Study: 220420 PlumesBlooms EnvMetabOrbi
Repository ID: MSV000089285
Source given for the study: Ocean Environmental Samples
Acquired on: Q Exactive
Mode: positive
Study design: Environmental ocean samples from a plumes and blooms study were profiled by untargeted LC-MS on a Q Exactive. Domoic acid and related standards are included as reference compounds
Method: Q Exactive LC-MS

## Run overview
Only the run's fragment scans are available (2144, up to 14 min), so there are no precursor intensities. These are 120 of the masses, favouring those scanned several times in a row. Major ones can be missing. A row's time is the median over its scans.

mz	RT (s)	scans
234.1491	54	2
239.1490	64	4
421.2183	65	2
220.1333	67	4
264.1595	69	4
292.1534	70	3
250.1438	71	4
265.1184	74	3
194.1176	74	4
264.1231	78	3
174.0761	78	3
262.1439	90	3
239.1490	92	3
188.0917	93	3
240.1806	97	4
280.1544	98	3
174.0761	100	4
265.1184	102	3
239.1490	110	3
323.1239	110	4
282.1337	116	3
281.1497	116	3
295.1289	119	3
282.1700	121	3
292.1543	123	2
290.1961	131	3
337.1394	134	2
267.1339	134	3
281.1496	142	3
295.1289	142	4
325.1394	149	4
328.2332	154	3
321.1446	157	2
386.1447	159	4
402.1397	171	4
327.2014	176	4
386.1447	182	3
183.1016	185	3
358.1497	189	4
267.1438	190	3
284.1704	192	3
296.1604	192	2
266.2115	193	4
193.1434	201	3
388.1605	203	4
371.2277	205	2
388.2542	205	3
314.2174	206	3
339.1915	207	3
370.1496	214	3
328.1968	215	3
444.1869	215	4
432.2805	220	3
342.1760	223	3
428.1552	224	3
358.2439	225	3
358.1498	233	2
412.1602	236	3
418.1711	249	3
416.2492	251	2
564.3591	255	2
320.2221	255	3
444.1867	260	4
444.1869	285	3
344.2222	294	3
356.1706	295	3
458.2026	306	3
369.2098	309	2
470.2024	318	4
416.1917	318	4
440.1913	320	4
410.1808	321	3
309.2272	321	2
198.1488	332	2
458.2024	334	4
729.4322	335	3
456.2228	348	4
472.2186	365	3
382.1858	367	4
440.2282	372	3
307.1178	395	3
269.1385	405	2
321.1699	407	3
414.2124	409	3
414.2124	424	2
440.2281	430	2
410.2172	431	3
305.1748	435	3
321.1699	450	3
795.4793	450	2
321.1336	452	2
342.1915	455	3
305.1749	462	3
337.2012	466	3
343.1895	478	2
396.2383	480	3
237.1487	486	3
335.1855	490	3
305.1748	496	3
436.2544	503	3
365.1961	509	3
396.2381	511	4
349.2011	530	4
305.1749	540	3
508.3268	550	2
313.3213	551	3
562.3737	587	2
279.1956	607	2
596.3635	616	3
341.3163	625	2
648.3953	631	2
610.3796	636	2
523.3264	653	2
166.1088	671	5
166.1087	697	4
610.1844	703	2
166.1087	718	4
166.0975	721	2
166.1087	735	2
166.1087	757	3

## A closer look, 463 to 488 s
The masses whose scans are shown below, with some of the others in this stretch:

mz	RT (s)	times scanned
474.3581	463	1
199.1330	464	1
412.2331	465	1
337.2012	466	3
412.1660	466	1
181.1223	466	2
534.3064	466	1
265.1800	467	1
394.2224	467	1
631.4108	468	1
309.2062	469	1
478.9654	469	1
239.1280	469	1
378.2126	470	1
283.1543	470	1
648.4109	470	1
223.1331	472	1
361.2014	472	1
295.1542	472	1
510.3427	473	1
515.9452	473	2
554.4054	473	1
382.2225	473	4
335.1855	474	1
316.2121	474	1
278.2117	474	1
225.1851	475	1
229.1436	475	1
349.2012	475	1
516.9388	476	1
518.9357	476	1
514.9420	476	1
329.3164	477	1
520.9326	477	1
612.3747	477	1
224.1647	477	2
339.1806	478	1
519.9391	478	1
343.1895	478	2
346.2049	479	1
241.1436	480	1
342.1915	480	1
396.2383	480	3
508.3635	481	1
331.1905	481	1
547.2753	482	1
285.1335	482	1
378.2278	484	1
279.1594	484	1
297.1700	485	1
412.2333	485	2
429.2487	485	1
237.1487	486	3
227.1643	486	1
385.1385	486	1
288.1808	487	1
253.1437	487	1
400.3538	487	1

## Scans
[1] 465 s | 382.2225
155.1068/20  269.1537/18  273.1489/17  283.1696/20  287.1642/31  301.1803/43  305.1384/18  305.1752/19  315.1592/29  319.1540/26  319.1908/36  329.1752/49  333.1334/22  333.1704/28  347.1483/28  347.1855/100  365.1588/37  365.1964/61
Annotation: Likely formula C20H28O6 ([M+NH4]+, ion C20H32NO6+). Estimated probability 0.96.
Fragment ions:
- 155.1068 = C9H15O2+
- 269.1537 = C18H21O2+
- 273.1489 = C17H21O3+
- 283.1696 = C19H23O2+
- 287.1642 = C18H23O3+
- 301.1803 = C19H25O3+
- 305.1384 = C17H21O5+
- 305.1752 = C18H25O4+ (C2H7NO2 lost)
- 315.1592 = C19H23O4+
- 319.1540 = C18H23O5+
- 319.1908 = C19H27O4+ (CH5NO2 lost)
- 329.1752 = C20H25O4+ (2 H2O + NH3 lost)
- 333.1704 = C19H25O5+
- 347.1855 = C20H27O5+ (H2O + NH3 lost)
- 365.1964 = C20H29O6+ (NH3 lost)

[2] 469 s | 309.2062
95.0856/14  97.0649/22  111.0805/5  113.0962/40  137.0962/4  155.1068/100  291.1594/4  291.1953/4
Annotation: Ion formula C18H29O4+; adduct and structure open. Estimated probability 1.00.
Fragment ions:
- 95.0856 = C7H11+
- 97.0649 = C6H9O+
- 111.0805 = C7H11O+ (C11H18O3 lost)
- 113.0962 = C7H13O+ (C11H16O3 lost)
- 137.0962 = C9H13O+ (C9H16O3 lost)
- 155.1068 = C9H15O2+ (C9H14O2 lost)
- 291.1953 = C18H27O3+ (H2O lost)

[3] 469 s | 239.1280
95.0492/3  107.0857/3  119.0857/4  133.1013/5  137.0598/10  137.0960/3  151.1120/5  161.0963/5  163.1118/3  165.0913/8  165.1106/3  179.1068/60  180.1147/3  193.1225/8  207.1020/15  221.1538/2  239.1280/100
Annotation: Likely formula C13H18O4 ([M+H]+, ion C13H19O4+). Estimated probability 0.96.
Fragment ions:
- 95.0492 = C6H7O+ (C7H12O3 lost)
- 107.0857 = C8H11+ (C5H8O4 lost)
- 119.0857 = C9H11+ (C4H8O4 lost)
- 133.1013 = C10H13+ (C3H6O4 lost)
- 137.0598 = C8H9O2+ (C5H10O2 lost)
- 137.0960 = C9H13O+ (C4H6O3 lost)
- 151.1120 = C10H15O+ (C3H4O3 lost)
- 161.0963 = C11H13O+ (C2H6O3 lost)
- 163.1118 = C11H15O+ (C2H4O3 lost)
- 165.0913 = C10H13O2+ (C3H6O2 lost)
- 179.1068 = C11H15O2+ (C2H4O2 lost)
- 193.1225 = C12H17O2+ (CH2O2 lost)
- 207.1020 = C12H15O3+ (CH4O lost)
- 239.1280 = precursor

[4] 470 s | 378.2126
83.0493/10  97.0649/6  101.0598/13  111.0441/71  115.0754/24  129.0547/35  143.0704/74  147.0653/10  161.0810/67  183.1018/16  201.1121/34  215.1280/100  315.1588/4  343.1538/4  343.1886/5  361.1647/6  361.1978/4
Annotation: Likely formula C17H28O8 ([M+NH4]+, ion C17H32NO8+). Estimated probability 0.99.
Ranked candidates for C17H28O8 [M+NH4]+:
- COC(=O)CCCCC(=O)OCCCCOC(=O)CCCCC(=O)O (in silico) 0.07
- O=C(O)CCCCCC(=O)OCCCCOC(=O)CCCCC(=O)O (in silico) 0.04
- not listed 0.89
Fragment ions:
- 83.0493 = C5H7O+
- 97.0649 = C6H9O+
- 101.0598 = C5H9O2+
- 111.0441 = C6H7O2+
- 115.0754 = C6H11O2+
- 129.0547 = C6H9O3+
- 143.0704 = C7H11O3+
- 147.0653 = C6H11O4+
- 161.0810 = C7H13O4+
- 183.1018 = C10H15O3+ (C7H17NO5 lost)
- 201.1121 = C10H17O4+ (C7H15NO4 lost)
- 215.1280 = C11H19O4+ (C6H13NO4 lost)

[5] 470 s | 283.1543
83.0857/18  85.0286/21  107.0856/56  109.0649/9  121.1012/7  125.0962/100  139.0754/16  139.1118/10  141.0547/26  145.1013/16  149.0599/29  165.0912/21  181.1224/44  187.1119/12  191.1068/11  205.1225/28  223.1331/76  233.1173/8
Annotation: Ion formula C15H23O5+; adduct and structure open. Estimated probability 1.00.
Fragment ions:
- 83.0857 = C6H11+
- 85.0286 = C4H5O2+ (C11H18O3 lost)
- 107.0856 = C8H11+ (C7H12O5 lost)
- 109.0649 = C7H9O+ (C8H14O4 lost)
- 121.1012 = C9H13+ (C6H10O5 lost)
- 125.0962 = C8H13O+ (C7H10O4 lost)
- 139.0754 = C8H11O2+ (C7H12O3 lost)
- 139.1118 = C9H15O+ (C6H8O4 lost)
- 141.0547 = C7H9O3+ (C8H14O2 lost)
- 145.1013 = C11H13+ (C4H10O5 lost)
- 149.0599 = C9H9O2+ (C6H14O3 lost)
- 165.0912 = C10H13O2+ (C5H10O3 lost)
- 181.1224 = C11H17O2+ (C4H6O3 lost)
- 187.1119 = C13H15O+
- 191.1068 = C12H15O2+ (C3H8O3 lost)
- 205.1225 = C13H17O2+ (C2H6O3 lost)
- 223.1331 = C13H19O3+ (C2H4O2 lost)
- 233.1173 = C14H17O3+

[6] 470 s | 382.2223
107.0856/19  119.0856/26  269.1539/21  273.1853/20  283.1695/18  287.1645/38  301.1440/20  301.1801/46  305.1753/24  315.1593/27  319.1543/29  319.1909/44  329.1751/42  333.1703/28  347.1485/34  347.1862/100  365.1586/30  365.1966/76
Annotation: Likely formula C20H28O6 ([M+NH4]+, ion C20H32NO6+). Estimated probability 0.98.
Fragment ions:
- 107.0856 = C8H11+
- 119.0856 = C9H11+
- 269.1539 = C18H21O2+
- 273.1853 = C18H25O2+ (C2H7NO4 lost)
- 283.1695 = C19H23O2+
- 287.1645 = C18H23O3+
- 301.1440 = C18H21O4+
- 301.1801 = C19H25O3+
- 305.1753 = C18H25O4+ (C2H7NO2 lost)
- 315.1593 = C19H23O4+
- 319.1543 = C18H23O5+
- 319.1909 = C19H27O4+ (CH5NO2 lost)
- 329.1751 = C20H25O4+ (2 H2O + NH3 lost)
- 333.1703 = C19H25O5+
- 347.1862 = C20H27O5+ (H2O + NH3 lost)
- 365.1966 = C20H29O6+ (NH3 lost)

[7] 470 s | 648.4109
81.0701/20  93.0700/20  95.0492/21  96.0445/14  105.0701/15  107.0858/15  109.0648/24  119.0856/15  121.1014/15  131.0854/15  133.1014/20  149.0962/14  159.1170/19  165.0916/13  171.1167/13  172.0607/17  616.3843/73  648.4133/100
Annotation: Ion formula probably C36H58NO9+. Estimated probability 0.70.
Fragment ions:
- 81.0701 = C6H9+
- 93.0700 = C7H9+
- 95.0492 = C6H7O+
- 96.0445 = C5H6NO+
- 105.0701 = C8H9+
- 107.0858 = C8H11+
- 109.0648 = C7H9O+
- 119.0856 = C9H11+
- 121.1014 = C9H13+
- 131.0854 = C10H11+
- 133.1014 = C10H13+
- 149.0962 = C10H13O+
- 159.1170 = C12H15+
- 165.0916 = C10H13O2+
- 171.1167 = C13H15+
- 172.0607 = C7H10NO4+
- 616.3843 = C35H54NO8+ (CH4O lost)
- 648.4133 = precursor

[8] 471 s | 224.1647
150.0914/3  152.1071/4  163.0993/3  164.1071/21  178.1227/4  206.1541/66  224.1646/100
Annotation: Likely formula C13H21NO2 ([M+H]+, ion C13H22NO2+). Estimated probability 0.86.
Fragment ions:
- 150.0914 = C9H12NO+ (C4H10O lost)
- 152.1071 = C9H14NO+ (C4H8O lost)
- 164.1071 = C10H14NO+ (C3H8O lost)
- 178.1227 = C11H16NO+ (C2H6O lost)
- 206.1541 = C13H20NO+ (H2O lost)
- 224.1646 = precursor

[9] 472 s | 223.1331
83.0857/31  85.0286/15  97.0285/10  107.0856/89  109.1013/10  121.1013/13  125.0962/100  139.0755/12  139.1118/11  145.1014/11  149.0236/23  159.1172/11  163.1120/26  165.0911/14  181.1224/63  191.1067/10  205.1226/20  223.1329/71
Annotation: Ion formula C13H19O3+; adduct and structure open. Estimated probability 1.00.
Fragment ions:
- 83.0857 = C6H11+ (C7H8O3 lost)
- 85.0286 = C4H5O2+ (C9H14O lost)
- 97.0285 = C5H5O2+ (C8H14O lost)
- 107.0856 = C8H11+ (C5H8O3 lost)
- 109.1013 = C8H13+ (C5H6O3 lost)
- 121.1013 = C9H13+ (C4H6O3 lost)
- 125.0962 = C8H13O+ (C5H6O2 lost)
- 139.0755 = C8H11O2+ (C5H8O lost)
- 139.1118 = C9H15O+ (C4H4O2 lost)
- 145.1014 = C11H13+ (C2H6O3 lost)
- 159.1172 = C12H15+ (CH2O2 + H2O lost)
- 163.1120 = C11H15O+ (C2H4O2 lost)
- 165.0911 = C10H13O2+ (C3H6O lost)
- 181.1224 = C11H17O2+ (C2H2O lost)
- 191.1067 = C12H15O2+ (CH4O lost)
- 205.1226 = C13H17O2+ (H2O lost)
- 223.1329 = precursor

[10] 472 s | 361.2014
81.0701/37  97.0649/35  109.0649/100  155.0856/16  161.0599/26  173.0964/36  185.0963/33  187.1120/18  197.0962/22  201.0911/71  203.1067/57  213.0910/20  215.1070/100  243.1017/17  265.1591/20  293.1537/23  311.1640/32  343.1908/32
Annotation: Ion formula C21H29O5+; adduct and structure open. Estimated probability 1.00.
Fragment ions:
- 81.0701 = C6H9+
- 97.0649 = C6H9O+
- 109.0649 = C7H9O+
- 155.0856 = C12H11+
- 161.0599 = C10H9O2+
- 173.0964 = C12H13O+ (C9H16O4 lost)
- 185.0963 = C13H13O+ (C8H16O4 lost)
- 187.1120 = C13H15O+ (C8H14O4 lost)
- 197.0962 = C14H13O+ (C7H16O4 lost)
- 201.0911 = C13H13O2+ (C8H16O3 lost)
- 203.1067 = C13H15O2+ (C8H14O3 lost)
- 213.0910 = C14H13O2+ (C7H16O3 lost)
- 215.1070 = C14H15O2+ (C7H14O3 lost)
- 243.1017 = C15H15O3+ (C6H14O2 lost)
- 265.1591 = C19H21O+
- 293.1537 = C20H21O2+
- 311.1640 = C20H23O3+
- 343.1908 = C21H27O4+ (H2O lost)

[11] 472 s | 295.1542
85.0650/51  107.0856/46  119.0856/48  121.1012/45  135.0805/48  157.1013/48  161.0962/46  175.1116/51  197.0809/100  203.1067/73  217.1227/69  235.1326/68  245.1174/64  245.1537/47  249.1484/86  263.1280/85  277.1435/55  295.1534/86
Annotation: Likely formula C16H22O5 ([M+H]+, ion C16H23O5+). Estimated probability 0.77.
Ranked candidates for C16H22O5 [M+H]+:
- COC1=C(OC)C(=O)C(CC=C(C)CCCO)=C(C)C1=O 0.25
- not listed 0.75
Fragment ions:
- 85.0650 = C5H9O+
- 107.0856 = C8H11+ (C8H12O5 lost)
- 119.0856 = C9H11+ (C7H12O5 lost)
- 121.1012 = C9H13+ (C7H10O5 lost)
- 135.0805 = C9H11O+ (C7H12O4 lost)
- 157.1013 = C12H13+ (C4H10O5 lost)
- 161.0962 = C11H13O+ (C5H10O4 lost)
- 175.1116 = C12H15O+ (C4H8O4 lost)
- 197.0809 = C10H13O4+ (C6H10O lost)
- 203.1067 = C13H15O2+ (C3H8O3 lost)
- 217.1227 = C14H17O2+ (C2H6O3 lost)
- 235.1326 = C14H19O3+ (C2H4O2 lost)
- 245.1174 = C15H17O3+
- 249.1484 = C15H21O3+ (CH2O2 lost)
- 263.1280 = C15H19O4+ (CH4O lost)
- 277.1435 = C16H21O4+ (H2O lost)
- 295.1534 = precursor

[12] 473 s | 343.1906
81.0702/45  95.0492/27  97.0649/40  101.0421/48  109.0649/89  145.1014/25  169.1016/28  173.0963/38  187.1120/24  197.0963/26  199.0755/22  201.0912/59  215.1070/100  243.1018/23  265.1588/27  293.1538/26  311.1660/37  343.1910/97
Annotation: Ion formula C21H27O4+; adduct and structure open. Estimated probability 1.00.
Fragment ions:
- 81.0702 = C6H9+
- 95.0492 = C6H7O+
- 97.0649 = C6H9O+
- 109.0649 = C7H9O+
- 145.1014 = C11H13+ (C10H14O4 lost)
- 169.1016 = C13H13+ (C8H14O4 lost)
- 173.0963 = C12H13O+ (C9H14O3 lost)
- 187.1120 = C13H15O+ (C8H12O3 lost)
- 197.0963 = C14H13O+ (C7H14O3 lost)
- 199.0755 = C13H11O2+ (C8H16O2 lost)
- 201.0912 = C13H13O2+ (C8H14O2 lost)
- 215.1070 = C14H15O2+ (C7H12O2 lost)
- 243.1018 = C15H15O3+ (C6H12O lost)
- 265.1588 = C19H21O+ (C2H6O3 lost)
- 293.1538 = C20H21O2+
- 343.1910 = precursor

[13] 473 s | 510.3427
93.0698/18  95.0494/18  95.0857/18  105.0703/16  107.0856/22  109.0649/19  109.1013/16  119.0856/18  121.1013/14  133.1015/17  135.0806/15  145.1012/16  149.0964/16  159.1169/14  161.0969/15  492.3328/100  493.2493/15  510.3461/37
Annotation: Ion formula probably C28H48NO7+. Estimated probability 0.88.
Fragment ions:
- 93.0698 = C7H9+
- 95.0494 = C6H7O+
- 95.0857 = C7H11+
- 105.0703 = C8H9+
- 107.0856 = C8H11+
- 109.0649 = C7H9O+
- 109.1013 = C8H13+
- 119.0856 = C9H11+
- 121.1013 = C9H13+
- 133.1015 = C10H13+
- 135.0806 = C9H11O+
- 145.1012 = C11H13+
- 149.0964 = C10H13O+
- 159.1169 = C12H15+
- 161.0969 = C11H13O+
- 492.3328 = C28H46NO6+ (H2O lost)
- 510.3461 = precursor

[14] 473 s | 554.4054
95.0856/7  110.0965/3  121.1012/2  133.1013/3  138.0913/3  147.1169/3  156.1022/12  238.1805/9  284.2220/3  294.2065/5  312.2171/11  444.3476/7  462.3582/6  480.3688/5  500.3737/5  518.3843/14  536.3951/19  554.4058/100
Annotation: Likely formula C31H55NO7 ([M+H]+, ion C31H56NO7+). Estimated probability 0.89.
Fragment ions:
- 95.0856 = C7H11+
- 110.0965 = C7H12N+
- 121.1012 = C9H13+
- 133.1013 = C10H13+
- 138.0913 = C8H12NO+
- 147.1169 = C11H15+
- 156.1022 = C8H14NO2+
- 238.1805 = C14H24NO2+
- 284.2220 = C16H30NO3+
- 294.2065 = C17H28NO3+
- 312.2171 = C17H30NO4+
- 444.3476 = C28H46NO3+
- 462.3582 = C28H48NO4+ (C3H8O3 lost)
- 480.3688 = C28H50NO5+ (C3H6O2 lost)
- 500.3737 = C31H50NO4+ (3 H2O lost)
- 518.3843 = C31H52NO5+ (2 H2O lost)
- 536.3951 = C31H54NO6+ (H2O lost)
- 554.4058 = precursor

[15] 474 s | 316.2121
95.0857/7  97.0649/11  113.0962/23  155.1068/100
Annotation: Likely formula C16H26O5 ([M+NH4]+, ion C16H30NO5+). Estimated probability 0.96.
Fragment ions:
- 95.0857 = C7H11+
- 97.0649 = C6H9O+
- 113.0962 = C7H13O+
- 155.1068 = C9H15O2+ (C7H15NO3 lost)

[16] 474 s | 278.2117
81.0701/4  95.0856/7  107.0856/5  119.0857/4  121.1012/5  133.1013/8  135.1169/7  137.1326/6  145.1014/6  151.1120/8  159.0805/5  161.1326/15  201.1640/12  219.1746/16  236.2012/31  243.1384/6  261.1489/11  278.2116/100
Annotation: Likely formula C17H27NO2 ([M+H]+, ion C17H28NO2+). Estimated probability 0.89.
Fragment ions:
- 81.0701 = C6H9+ (C11H19NO2 lost)
- 95.0856 = C7H11+ (C10H17NO2 lost)
- 107.0856 = C8H11+ (C9H17NO2 lost)
- 119.0857 = C9H11+ (C8H17NO2 lost)
- 121.1012 = C9H13+ (C8H15NO2 lost)
- 133.1013 = C10H13+ (C7H15NO2 lost)
- 135.1169 = C10H15+ (C7H13NO2 lost)
- 137.1326 = C10H17+ (C7H11NO2 lost)
- 145.1014 = C11H13+ (C6H15NO2 lost)
- 151.1120 = C10H15O+ (C7H13NO lost)
- 161.1326 = C12H17+ (C5H11NO2 lost)
- 201.1640 = C15H21+ (C2H7NO2 lost)
- 219.1746 = C15H23O+ (C2H5NO lost)
- 236.2012 = C15H26NO+ (C2H2O lost)
- 278.2116 = precursor

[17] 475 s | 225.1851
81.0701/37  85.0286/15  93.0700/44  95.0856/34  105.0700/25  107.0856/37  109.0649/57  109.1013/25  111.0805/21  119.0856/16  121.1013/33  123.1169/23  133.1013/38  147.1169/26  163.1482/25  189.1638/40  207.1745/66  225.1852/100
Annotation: Ion formula C14H25O2+; adduct and structure open. Estimated probability 1.00.
Fragment ions:
- 81.0701 = C6H9+ (C8H16O2 lost)
- 85.0286 = C4H5O2+ (C10H20 lost)
- 93.0700 = C7H9+ (C7H16O2 lost)
- 95.0856 = C7H11+ (C7H14O2 lost)
- 105.0700 = C8H9+
- 107.0856 = C8H11+ (C6H14O2 lost)
- 109.0649 = C7H9O+ (C7H16O lost)
- 109.1013 = C8H13+ (C6H12O2 lost)
- 111.0805 = C7H11O+ (C7H14O lost)
- 119.0856 = C9H11+
- 121.1013 = C9H13+ (C5H12O2 lost)
- 123.1169 = C9H15+ (C5H10O2 lost)
- 147.1169 = C11H15+
- 163.1482 = C12H19+ (C2H6O2 lost)
- 189.1638 = C14H21+ (2 H2O lost)
- 207.1745 = C14H23O+ (H2O lost)
- 225.1852 = precursor

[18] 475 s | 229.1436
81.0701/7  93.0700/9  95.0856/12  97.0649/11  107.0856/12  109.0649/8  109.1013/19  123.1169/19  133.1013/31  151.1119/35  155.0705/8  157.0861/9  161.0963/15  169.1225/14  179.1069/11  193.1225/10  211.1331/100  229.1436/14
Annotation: Likely formula C12H20O4 ([M+H]+, ion C12H21O4+). Estimated probability 0.99.
Fragment ions:
- 81.0701 = C6H9+ (C6H12O4 lost)
- 93.0700 = C7H9+ (C5H12O4 lost)
- 95.0856 = C7H11+ (C5H10O4 lost)
- 97.0649 = C6H9O+ (C6H12O3 lost)
- 107.0856 = C8H11+ (C4H10O4 lost)
- 109.0649 = C7H9O+ (C5H12O3 lost)
- 109.1013 = C8H13+ (C4H8O4 lost)
- 123.1169 = C9H15+ (C3H6O4 lost)
- 133.1013 = C10H13+
- 151.1119 = C10H15O+ (C2H6O3 lost)
- 155.0705 = C8H11O3+ (C4H10O lost)
- 157.0861 = C8H13O3+ (C4H8O lost)
- 161.0963 = C11H13O+
- 169.1225 = C10H17O2+ (C2H4O2 lost)
- 179.1069 = C11H15O2+
- 193.1225 = C12H17O2+ (2 H2O lost)
- 211.1331 = C12H19O3+ (H2O lost)
- 229.1436 = precursor

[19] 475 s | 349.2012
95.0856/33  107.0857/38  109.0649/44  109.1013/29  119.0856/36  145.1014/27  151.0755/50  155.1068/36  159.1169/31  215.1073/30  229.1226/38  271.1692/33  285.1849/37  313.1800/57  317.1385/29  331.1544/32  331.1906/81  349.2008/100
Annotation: Ion formula C20H29O5+; adduct and structure open. Estimated probability 0.99.
Fragment ions:
- 95.0856 = C7H11+
- 107.0857 = C8H11+
- 109.0649 = C7H9O+
- 109.1013 = C8H13+
- 119.0856 = C9H11+
- 145.1014 = C11H13+
- 151.0755 = C9H11O2+ (C11H18O3 lost)
- 155.1068 = C9H15O2+ (C11H14O3 lost)
- 159.1169 = C12H15+ (C8H14O5 lost)
- 215.1073 = C14H15O2+ (C6H14O3 lost)
- 229.1226 = C15H17O2+ (C5H12O3 lost)
- 271.1692 = C18H23O2+ (C2H6O3 lost)
- 285.1849 = C19H25O2+ (CH2O2 + H2O lost)
- 313.1800 = C20H25O3+ (2 H2O lost)
- 331.1906 = C20H27O4+ (H2O lost)
- 349.2008 = precursor

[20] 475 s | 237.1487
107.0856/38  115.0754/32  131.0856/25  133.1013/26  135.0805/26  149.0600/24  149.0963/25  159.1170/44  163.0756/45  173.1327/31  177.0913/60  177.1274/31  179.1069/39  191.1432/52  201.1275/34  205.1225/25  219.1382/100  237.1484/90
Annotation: Likely formula C14H20O3 ([M+H]+, ion C14H21O3+). Estimated probability 0.89.
Fragment ions:
- 107.0856 = C8H11+ (C6H10O3 lost)
- 115.0754 = C6H11O2+ (C8H10O lost)
- 131.0856 = C10H11+ (C4H10O3 lost)
- 133.1013 = C10H13+ (C4H8O3 lost)
- 135.0805 = C9H11O+ (C5H10O2 lost)
- 149.0600 = C9H9O2+ (C5H12O lost)
- 149.0963 = C10H13O+ (C4H8O2 lost)
- 159.1170 = C12H15+ (C2H6O3 lost)
- 163.0756 = C10H11O2+ (C4H10O lost)
- 173.1327 = C13H17+ (CH2O2 + H2O lost)
- 177.0913 = C11H13O2+ (C3H8O lost)
- 177.1274 = C12H17O+ (C2H4O2 lost)
- 179.1069 = C11H15O2+ (C3H6O lost)
- 191.1432 = C13H19O+ (CH2O2 lost)
- 201.1275 = C14H17O+ (2 H2O lost)
- 205.1225 = C13H17O2+ (CH4O lost)
- 219.1382 = C14H19O2+ (H2O lost)
- 237.1484 = precursor

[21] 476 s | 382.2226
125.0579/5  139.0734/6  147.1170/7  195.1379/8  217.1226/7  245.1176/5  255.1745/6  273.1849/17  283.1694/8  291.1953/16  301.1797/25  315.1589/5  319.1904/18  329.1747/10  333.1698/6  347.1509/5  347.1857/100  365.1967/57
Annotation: Likely formula C20H28O6 ([M+NH4]+, ion C20H32NO6+). Estimated probability 1.00.
Fragment ions:
- 147.1170 = C11H15+
- 195.1379 = C12H19O2+ (C8H13NO4 lost)
- 217.1226 = C14H17O2+ (C6H15NO4 lost)
- 255.1745 = C18H23O+
- 273.1849 = C18H25O2+ (C2H7NO4 lost)
- 283.1694 = C19H23O2+
- 291.1953 = C18H27O3+ (C2H5NO3 lost)
- 301.1797 = C19H25O3+
- 315.1589 = C19H23O4+
- 319.1904 = C19H27O4+ (CH5NO2 lost)
- 329.1747 = C20H25O4+ (2 H2O + NH3 lost)
- 333.1698 = C19H25O5+
- 347.1857 = C20H27O5+ (H2O + NH3 lost)
- 365.1967 = C20H29O6+ (NH3 lost)

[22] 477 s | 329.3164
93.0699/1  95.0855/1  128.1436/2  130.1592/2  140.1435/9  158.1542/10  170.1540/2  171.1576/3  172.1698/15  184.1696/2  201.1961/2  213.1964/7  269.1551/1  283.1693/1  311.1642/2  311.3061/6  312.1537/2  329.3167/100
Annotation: Likely formula C19H40N2O2 ([M+H]+, ion C19H41N2O2+). Estimated probability 0.89.
Fragment ions:
- 93.0699 = C7H9+
- 95.0855 = C7H11+
- 128.1436 = C8H18N+
- 130.1592 = C8H20N+ (C11H21NO2 lost)
- 140.1435 = C9H18N+ (C10H23NO2 lost)
- 158.1542 = C9H20NO+ (C10H21NO lost)
- 170.1540 = C10H20NO+ (C9H21NO lost)
- 172.1698 = C10H22NO+ (C9H19NO lost)
- 184.1696 = C11H22NO+ (C8H19NO lost)
- 201.1961 = C11H25N2O+ (C8H16O lost)
- 213.1964 = C12H25N2O+ (C7H16O lost)
- 311.3061 = C19H39N2O+ (H2O lost)
- 329.3167 = precursor

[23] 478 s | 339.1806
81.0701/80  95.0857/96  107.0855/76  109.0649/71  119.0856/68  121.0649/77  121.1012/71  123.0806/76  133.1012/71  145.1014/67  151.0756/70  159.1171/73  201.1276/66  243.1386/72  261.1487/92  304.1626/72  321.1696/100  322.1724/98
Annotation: Ion formula probably C18H27O6+. Estimated probability 0.89.
Fragment ions:
- 81.0701 = C6H9+
- 95.0857 = C7H11+
- 107.0855 = C8H11+
- 109.0649 = C7H9O+
- 119.0856 = C9H11+
- 121.0649 = C8H9O+
- 121.1012 = C9H13+
- 123.0806 = C8H11O+
- 133.1012 = C10H13+
- 145.1014 = C11H13+ (C7H14O6 lost)
- 151.0756 = C9H11O2+ (C9H16O4 lost)
- 159.1171 = C12H15+ (C6H12O6 lost)
- 201.1276 = C14H17O+ (C4H10O5 lost)
- 243.1386 = C16H19O2+
- 261.1487 = C16H21O3+ (C2H6O3 lost)
- 321.1696 = C18H25O5+ (H2O lost)

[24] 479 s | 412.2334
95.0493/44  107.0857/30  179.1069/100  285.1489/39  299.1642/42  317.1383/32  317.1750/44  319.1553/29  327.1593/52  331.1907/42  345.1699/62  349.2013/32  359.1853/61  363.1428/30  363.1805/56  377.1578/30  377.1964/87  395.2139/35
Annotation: Likely formula C21H30O7 ([M+NH4]+, ion C21H34NO7+). Estimated probability 0.96.
Fragment ions:
- 95.0493 = C6H7O+
- 107.0857 = C8H11+
- 179.1069 = C11H15O2+
- 285.1489 = C18H21O3+
- 299.1642 = C19H23O3+
- 317.1383 = C18H21O5+
- 317.1750 = C19H25O4+
- 327.1593 = C20H23O4+
- 331.1907 = C20H27O4+
- 345.1699 = C20H25O5+
- 349.2013 = C20H29O5+ (CH5NO2 lost)
- 359.1853 = C21H27O5+ (2 H2O + NH3 lost)
- 363.1805 = C20H27O6+
- 377.1964 = C21H29O6+ (H2O + NH3 lost)

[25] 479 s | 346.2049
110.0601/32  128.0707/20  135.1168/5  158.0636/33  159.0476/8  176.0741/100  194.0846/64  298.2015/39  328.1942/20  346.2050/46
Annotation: Ion formula probably C17H32NO4S+. Estimated probability 0.87.
Fragment ions:
- 110.0601 = C6H8NO+
- 128.0707 = C6H10NO2+
- 135.1168 = C10H15+
- 158.0636 = C7H12NOS+ (C10H20O3 lost)
- 159.0476 = C7H11O2S+ (C10H21NO2 lost)
- 176.0741 = C7H14NO2S+ (C10H18O2 lost)
- 194.0846 = C7H16NO3S+ (C10H16O lost)
- 298.2015 = C16H28NO4+ (CH4S lost)
- 328.1942 = C17H30NO3S+ (H2O lost)
- 346.2050 = precursor

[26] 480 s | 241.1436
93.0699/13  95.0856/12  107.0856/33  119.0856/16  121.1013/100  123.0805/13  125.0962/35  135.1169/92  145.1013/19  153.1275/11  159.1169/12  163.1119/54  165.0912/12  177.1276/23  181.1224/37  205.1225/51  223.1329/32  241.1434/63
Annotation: Likely formula C13H20O4 ([M+H]+, ion C13H21O4+). Estimated probability 0.96.
Fragment ions:
- 93.0699 = C7H9+ (C6H12O4 lost)
- 95.0856 = C7H11+ (C6H10O4 lost)
- 107.0856 = C8H11+ (C5H10O4 lost)
- 119.0856 = C9H11+ (C4H10O4 lost)
- 121.1013 = C9H13+ (C4H8O4 lost)
- 123.0805 = C8H11O+ (C5H10O3 lost)
- 125.0962 = C8H13O+ (C5H8O3 lost)
- 135.1169 = C10H15+ (C3H6O4 lost)
- 145.1013 = C11H13+
- 153.1275 = C10H17O+ (C3H4O3 lost)
- 159.1169 = C12H15+
- 163.1119 = C11H15O+ (C2H6O3 lost)
- 165.0912 = C10H13O2+ (C3H8O2 lost)
- 177.1276 = C12H17O+ (CH2O2 + H2O lost)
- 181.1224 = C11H17O2+ (C2H4O2 lost)
- 205.1225 = C13H17O2+ (2 H2O lost)
- 223.1329 = C13H19O3+ (H2O lost)
- 241.1434 = precursor

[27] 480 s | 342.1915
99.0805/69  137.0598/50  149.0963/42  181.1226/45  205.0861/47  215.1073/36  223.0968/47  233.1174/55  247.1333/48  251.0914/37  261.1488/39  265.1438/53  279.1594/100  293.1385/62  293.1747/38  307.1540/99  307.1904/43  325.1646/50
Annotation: Likely formula C17H24O6 ([M+NH4]+, ion C17H28NO6+). Estimated probability 0.95.
Fragment ions:
- 99.0805 = C6H11O+
- 137.0598 = C8H9O2+
- 149.0963 = C10H13O+ (C7H15NO5 lost)
- 181.1226 = C11H17O2+ (C6H11NO4 lost)
- 215.1073 = C14H15O2+
- 223.0968 = C12H15O4+ (C5H13NO2 lost)
- 233.1174 = C14H17O3+
- 247.1333 = C15H19O3+
- 261.1488 = C16H21O3+
- 265.1438 = C15H21O4+ (C2H7NO2 lost)
- 279.1594 = C16H23O4+ (CH5NO2 lost)
- 293.1385 = C16H21O5+
- 307.1540 = C17H23O5+ (H2O + NH3 lost)
- 325.1646 = C17H25O6+ (NH3 lost)

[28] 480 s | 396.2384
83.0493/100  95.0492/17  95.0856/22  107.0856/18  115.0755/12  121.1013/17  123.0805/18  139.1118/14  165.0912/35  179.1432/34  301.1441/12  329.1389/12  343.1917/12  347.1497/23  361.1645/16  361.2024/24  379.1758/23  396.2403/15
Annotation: Ion formula C21H34NO6+; adduct and structure open. Estimated probability 1.00.
Fragment ions:
- 83.0493 = C5H7O+
- 95.0492 = C6H7O+
- 95.0856 = C7H11+
- 107.0856 = C8H11+
- 115.0755 = C6H11O2+
- 121.1013 = C9H13+
- 123.0805 = C8H11O+
- 139.1118 = C9H15O+
- 165.0912 = C10H13O2+
- 179.1432 = C12H19O+
- 301.1441 = C18H21O4+
- 396.2403 = precursor

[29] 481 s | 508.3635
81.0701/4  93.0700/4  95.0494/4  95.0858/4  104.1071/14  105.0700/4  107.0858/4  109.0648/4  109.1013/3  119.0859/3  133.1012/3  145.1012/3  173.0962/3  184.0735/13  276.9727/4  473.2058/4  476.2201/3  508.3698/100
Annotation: [M+H]+ of LDGTS 19:4, C29H49NO6 (rule-based lipid annotation).
Fragment ions:
- 81.0701 = C6H9+
- 93.0700 = C7H9+
- 95.0494 = C6H7O+
- 95.0858 = C7H11+
- 105.0700 = C8H9+
- 107.0858 = C8H11+
- 109.0648 = C7H9O+
- 109.1013 = C8H13+
- 119.0859 = C9H11+
- 133.1012 = C10H13+
- 145.1012 = C11H13+
- 173.0962 = C12H13O+

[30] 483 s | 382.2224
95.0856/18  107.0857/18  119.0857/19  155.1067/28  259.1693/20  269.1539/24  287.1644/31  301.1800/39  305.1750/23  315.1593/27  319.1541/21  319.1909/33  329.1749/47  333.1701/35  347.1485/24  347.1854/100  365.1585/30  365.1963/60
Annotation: Likely formula C20H28O6 ([M+NH4]+, ion C20H32NO6+). Estimated probability 0.96.
Fragment ions:
- 95.0856 = C7H11+
- 107.0857 = C8H11+
- 119.0857 = C9H11+
- 155.1067 = C9H15O2+
- 259.1693 = C17H23O2+ (C3H9NO4 lost)
- 269.1539 = C18H21O2+
- 287.1644 = C18H23O3+
- 301.1800 = C19H25O3+
- 305.1750 = C18H25O4+ (C2H7NO2 lost)
- 315.1593 = C19H23O4+
- 319.1541 = C18H23O5+
- 319.1909 = C19H27O4+ (CH5NO2 lost)
- 329.1749 = C20H25O4+ (2 H2O + NH3 lost)
- 333.1701 = C19H25O5+
- 347.1854 = C20H27O5+ (H2O + NH3 lost)
- 365.1963 = C20H29O6+ (NH3 lost)

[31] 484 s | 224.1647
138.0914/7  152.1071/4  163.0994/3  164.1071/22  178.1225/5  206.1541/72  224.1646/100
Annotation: Likely formula C13H21NO2 ([M+H]+, ion C13H22NO2+). Estimated probability 0.85.
Fragment ions:
- 138.0914 = C8H12NO+ (C5H10O lost)
- 152.1071 = C9H14NO+ (C4H8O lost)
- 164.1071 = C10H14NO+ (C3H8O lost)
- 178.1225 = C11H16NO+ (C2H6O lost)
- 206.1541 = C13H20NO+ (H2O lost)
- 224.1646 = precursor

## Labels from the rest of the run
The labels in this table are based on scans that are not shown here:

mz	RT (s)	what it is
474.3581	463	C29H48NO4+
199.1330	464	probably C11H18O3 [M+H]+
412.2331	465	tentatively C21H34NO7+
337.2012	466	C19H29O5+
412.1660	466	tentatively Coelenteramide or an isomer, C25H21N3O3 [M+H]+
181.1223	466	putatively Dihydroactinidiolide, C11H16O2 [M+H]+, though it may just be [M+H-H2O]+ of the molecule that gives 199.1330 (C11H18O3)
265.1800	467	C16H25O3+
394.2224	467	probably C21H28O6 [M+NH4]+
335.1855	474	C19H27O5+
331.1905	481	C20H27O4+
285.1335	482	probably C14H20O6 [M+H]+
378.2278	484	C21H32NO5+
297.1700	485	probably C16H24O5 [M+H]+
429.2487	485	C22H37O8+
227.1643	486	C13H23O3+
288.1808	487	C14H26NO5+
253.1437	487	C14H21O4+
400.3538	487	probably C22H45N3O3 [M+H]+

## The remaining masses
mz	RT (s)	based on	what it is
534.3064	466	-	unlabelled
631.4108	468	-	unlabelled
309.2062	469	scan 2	C18H29O4+
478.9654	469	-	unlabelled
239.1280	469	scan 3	probably C13H18O4 [M+H]+
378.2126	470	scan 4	probably C17H28O8 [M+NH4]+
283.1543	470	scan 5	C15H23O5+
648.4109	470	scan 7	tentatively C36H58NO9+
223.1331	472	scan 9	C13H19O3+
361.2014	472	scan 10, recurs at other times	C21H29O5+ (perhaps background, or a peak's tail)
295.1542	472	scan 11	probably C16H22O5 [M+H]+
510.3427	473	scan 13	tentatively C28H48NO7+
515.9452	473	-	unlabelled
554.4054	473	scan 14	probably C31H55NO7 [M+H]+
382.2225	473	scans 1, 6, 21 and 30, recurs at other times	probably C20H28O6 [M+NH4]+ (perhaps background, or a peak's tail)
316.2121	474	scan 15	probably C16H26O5 [M+NH4]+
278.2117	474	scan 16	probably C17H27NO2 [M+H]+
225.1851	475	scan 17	C14H25O2+
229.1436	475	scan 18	probably C12H20O4 [M+H]+
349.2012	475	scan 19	C20H29O5+
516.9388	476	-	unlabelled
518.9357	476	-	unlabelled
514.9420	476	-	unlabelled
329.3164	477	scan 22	probably C19H40N2O2 [M+H]+
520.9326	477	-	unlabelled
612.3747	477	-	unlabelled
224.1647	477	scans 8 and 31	probably C13H21NO2 [M+H]+
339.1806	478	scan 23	tentatively C18H27O6+
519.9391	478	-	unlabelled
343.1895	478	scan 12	C21H27O4+
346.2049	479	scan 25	tentatively C17H32NO4S+
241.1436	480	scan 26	probably C13H20O4 [M+H]+
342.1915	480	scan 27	probably C17H24O6 [M+NH4]+
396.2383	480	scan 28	C21H34NO6+
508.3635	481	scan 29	LDGTS 19:4, C29H49NO6 [M+H]+
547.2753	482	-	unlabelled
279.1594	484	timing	probably [M+H-H2O]+ of the molecule that gives 297.1700 (C16H24O5)
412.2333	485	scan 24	probably C21H30O7 [M+NH4]+
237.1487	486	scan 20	probably C14H20O3 [M+H]+
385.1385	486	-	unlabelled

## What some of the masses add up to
- At 485 s, 2 masses probably come from one molecule, C16H24O5: 297.1700 [M+H]+ and 279.1594 [M+H-H2O]+.